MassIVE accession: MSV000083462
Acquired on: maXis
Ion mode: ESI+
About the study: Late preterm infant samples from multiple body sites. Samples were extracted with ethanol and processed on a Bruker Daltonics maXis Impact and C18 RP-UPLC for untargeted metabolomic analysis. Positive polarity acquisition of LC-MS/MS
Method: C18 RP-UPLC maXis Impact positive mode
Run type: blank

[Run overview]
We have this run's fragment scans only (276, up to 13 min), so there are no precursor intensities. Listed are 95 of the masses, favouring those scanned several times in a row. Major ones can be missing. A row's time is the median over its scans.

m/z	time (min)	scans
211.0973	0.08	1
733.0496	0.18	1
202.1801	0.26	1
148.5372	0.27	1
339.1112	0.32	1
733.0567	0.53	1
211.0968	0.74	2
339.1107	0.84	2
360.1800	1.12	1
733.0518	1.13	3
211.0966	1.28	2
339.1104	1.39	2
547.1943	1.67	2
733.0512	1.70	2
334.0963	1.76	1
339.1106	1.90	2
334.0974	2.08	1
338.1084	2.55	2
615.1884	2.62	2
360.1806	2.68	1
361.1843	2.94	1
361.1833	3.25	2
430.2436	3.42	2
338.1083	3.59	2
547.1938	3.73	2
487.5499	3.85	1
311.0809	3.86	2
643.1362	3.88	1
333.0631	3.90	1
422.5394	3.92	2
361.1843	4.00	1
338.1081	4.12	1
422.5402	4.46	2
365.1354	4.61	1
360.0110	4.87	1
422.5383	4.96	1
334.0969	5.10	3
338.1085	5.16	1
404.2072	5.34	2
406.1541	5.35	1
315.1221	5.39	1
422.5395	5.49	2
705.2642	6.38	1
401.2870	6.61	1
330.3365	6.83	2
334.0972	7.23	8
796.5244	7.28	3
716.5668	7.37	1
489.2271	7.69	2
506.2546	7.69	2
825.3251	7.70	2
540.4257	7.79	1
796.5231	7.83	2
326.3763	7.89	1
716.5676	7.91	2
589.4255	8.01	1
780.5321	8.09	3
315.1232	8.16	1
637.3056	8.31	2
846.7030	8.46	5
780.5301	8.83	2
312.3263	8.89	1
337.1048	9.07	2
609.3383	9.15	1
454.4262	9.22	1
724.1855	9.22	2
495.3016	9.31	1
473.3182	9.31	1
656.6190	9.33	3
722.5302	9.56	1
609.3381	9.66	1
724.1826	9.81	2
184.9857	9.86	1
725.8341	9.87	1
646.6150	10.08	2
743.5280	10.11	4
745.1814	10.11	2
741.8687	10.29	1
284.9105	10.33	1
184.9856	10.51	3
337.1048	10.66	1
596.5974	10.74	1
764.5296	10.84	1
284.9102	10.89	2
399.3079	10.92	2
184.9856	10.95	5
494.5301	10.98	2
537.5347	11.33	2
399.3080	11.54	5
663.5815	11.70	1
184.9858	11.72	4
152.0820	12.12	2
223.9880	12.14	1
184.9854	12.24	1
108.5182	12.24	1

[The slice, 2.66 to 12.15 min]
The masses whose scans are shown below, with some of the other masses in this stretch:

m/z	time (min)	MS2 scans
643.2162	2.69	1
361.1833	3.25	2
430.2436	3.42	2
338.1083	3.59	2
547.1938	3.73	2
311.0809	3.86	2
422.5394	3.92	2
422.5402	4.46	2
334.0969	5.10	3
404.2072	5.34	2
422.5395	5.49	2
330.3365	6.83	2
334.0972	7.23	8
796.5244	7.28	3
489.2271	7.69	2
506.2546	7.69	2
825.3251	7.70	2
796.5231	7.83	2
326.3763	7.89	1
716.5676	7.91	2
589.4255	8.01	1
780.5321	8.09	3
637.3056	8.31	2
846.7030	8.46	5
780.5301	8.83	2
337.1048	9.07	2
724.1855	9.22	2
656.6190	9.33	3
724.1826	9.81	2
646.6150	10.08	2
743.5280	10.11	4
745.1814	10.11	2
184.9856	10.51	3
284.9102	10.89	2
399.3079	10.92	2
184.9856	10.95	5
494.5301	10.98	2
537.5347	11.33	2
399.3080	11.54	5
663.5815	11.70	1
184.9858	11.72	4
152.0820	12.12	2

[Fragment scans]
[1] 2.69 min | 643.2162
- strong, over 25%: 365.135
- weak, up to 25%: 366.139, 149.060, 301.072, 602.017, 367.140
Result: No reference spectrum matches. Tentative formulas, best first: C36H35O11+, score 0.11.

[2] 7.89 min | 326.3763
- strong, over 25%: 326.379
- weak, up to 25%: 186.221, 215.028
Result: Tentatively Didecyl-dimethylammonium, CCCCCCCCCC[N+](C)(C)CCCCCCCCCC or a related isomer (C22H48N, [M]+). Likely class: Organonitrogen compounds. This scan alone may not settle the call.

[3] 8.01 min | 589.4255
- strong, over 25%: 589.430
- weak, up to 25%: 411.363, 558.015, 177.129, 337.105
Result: Tentative composition C30H62NaO9+. This ion alone may not settle the call.

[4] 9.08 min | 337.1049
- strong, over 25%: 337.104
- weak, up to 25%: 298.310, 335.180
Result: Tentative composition C18H18NaO5+. This scan alone may not settle the call.

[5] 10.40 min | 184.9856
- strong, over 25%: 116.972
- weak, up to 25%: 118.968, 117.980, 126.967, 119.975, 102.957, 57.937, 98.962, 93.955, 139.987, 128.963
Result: Reads as inorganic or metal-containing ion.

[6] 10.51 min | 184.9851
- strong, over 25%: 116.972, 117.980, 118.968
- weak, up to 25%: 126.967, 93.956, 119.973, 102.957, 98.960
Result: Reads as inorganic or metal-containing ion.

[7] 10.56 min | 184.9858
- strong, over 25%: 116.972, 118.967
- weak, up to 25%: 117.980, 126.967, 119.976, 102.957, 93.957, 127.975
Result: Reads as inorganic or metal-containing ion.

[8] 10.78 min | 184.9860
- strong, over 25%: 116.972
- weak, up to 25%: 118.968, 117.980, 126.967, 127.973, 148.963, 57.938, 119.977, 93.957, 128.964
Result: Reads as inorganic or metal-containing ion.

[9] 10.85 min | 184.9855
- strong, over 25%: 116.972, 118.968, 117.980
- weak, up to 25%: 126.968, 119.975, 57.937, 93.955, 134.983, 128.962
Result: Reads as inorganic or metal-containing ion.

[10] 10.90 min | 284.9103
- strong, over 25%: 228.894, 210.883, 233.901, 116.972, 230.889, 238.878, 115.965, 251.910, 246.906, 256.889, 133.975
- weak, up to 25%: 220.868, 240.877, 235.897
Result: Reads as inorganic or metal-containing ion.

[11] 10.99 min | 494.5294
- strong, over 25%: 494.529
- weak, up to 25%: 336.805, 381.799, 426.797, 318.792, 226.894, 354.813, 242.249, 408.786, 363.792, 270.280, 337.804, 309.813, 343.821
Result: Reads as inorganic or metal-containing ion.

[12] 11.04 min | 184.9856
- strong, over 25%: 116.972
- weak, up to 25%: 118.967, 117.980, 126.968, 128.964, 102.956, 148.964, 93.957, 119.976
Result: Reads as inorganic or metal-containing ion.

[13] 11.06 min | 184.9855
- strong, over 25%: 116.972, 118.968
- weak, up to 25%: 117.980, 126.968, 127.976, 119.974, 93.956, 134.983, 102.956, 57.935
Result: Reads as inorganic or metal-containing ion.

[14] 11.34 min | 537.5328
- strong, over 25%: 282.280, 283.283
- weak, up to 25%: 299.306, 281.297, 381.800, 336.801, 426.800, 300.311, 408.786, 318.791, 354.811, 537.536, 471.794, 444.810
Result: Tentatively N-[2-(hexadecanoylamino)ethyl]hexadecanamide, CCCCCCCCCCCCCCCC(=O)NCCNC(=O)CCCCCCCCCCCCCCC or a related isomer (C34H68N2O2, [M+H]+). Likely class: Fatty Acyls. This scan alone may not settle the call.

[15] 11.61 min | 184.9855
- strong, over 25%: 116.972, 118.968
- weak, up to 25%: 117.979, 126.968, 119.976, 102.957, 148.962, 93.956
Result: Reads as inorganic or metal-containing ion.

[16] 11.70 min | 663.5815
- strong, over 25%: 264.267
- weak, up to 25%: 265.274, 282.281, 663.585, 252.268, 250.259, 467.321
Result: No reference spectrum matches. Tentative formulas, best first: C44H75N2O2+, score 0.12.

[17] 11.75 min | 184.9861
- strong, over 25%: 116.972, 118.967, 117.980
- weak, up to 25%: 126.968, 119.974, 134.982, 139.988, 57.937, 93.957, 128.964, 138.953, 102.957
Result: Reads as inorganic or metal-containing ion.

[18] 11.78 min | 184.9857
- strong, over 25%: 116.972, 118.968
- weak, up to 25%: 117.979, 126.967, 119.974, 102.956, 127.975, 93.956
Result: Reads as inorganic or metal-containing ion.

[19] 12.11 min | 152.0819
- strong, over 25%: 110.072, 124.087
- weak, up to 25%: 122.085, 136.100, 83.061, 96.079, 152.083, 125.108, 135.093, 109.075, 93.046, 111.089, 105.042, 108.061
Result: C7H10N3O+; most likely C7H9N3O as [M+H]+. No structure assigned.
Possible structures for C7H11N3O2 [M+H-H2O]+ (probability):
0.17 1-Methyl-L-histidine, Cn1cnc(CC(N)C(=O)O)c1
0.83 something else

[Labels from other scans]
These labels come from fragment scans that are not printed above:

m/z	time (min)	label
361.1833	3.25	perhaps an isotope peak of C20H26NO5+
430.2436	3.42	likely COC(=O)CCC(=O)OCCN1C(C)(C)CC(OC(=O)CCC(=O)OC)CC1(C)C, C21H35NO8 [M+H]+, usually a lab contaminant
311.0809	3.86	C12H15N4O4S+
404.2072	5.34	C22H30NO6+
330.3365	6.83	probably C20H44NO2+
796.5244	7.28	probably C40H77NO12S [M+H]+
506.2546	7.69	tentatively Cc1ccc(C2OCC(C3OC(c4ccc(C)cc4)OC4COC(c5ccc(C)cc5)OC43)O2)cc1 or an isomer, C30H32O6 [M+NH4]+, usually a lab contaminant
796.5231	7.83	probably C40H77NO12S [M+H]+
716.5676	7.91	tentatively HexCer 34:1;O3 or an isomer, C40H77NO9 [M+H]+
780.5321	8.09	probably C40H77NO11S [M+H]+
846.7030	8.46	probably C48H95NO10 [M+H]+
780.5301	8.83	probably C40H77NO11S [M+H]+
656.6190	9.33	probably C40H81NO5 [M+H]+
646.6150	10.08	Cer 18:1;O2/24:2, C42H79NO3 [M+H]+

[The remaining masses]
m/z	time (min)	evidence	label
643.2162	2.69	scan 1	not assigned
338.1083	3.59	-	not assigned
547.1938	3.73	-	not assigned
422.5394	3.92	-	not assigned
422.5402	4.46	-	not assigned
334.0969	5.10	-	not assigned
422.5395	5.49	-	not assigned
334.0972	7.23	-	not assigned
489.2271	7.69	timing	probably [M+H]+ of the molecule that gives 506.2546 (C30H32O6), usually a lab contaminant
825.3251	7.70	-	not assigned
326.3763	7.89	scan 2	tentatively Didecyl-dimethylammonium or an isomer, C22H48N [M]+, usually a lab contaminant
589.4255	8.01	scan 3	tentatively C30H62NaO9+
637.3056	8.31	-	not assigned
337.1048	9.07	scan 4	tentatively C18H18NaO5+
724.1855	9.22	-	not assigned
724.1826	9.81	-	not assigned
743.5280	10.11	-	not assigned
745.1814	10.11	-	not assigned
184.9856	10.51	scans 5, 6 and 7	probably an inorganic or metal-containing ion
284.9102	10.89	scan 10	probably an inorganic or metal-containing ion
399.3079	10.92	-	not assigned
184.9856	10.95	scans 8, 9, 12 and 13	probably an inorganic or metal-containing ion
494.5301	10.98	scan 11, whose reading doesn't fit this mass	not assigned
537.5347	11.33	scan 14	tentatively N-[2-(hexadecanoylamino)ethyl]hexadecanamide or an isomer, C34H68N2O2 [M+H]+, usually a lab contaminant
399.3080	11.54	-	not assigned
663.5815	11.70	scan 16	not assigned
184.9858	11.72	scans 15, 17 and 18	probably an inorganic or metal-containing ion
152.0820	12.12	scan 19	probably C7H9N3O [M+H]+

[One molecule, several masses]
- At 7.69 min, 2 masses probably come from one molecule, tentatively Cc1ccc(C2OCC(C3OC(c4ccc(C)cc4)OC4COC(c5ccc(C)cc5)OC43)O2)cc1 or an isomer (C30H32O6), usually a lab contaminant: 506.2546 [M+NH4]+ and 489.2271 [M+H]+.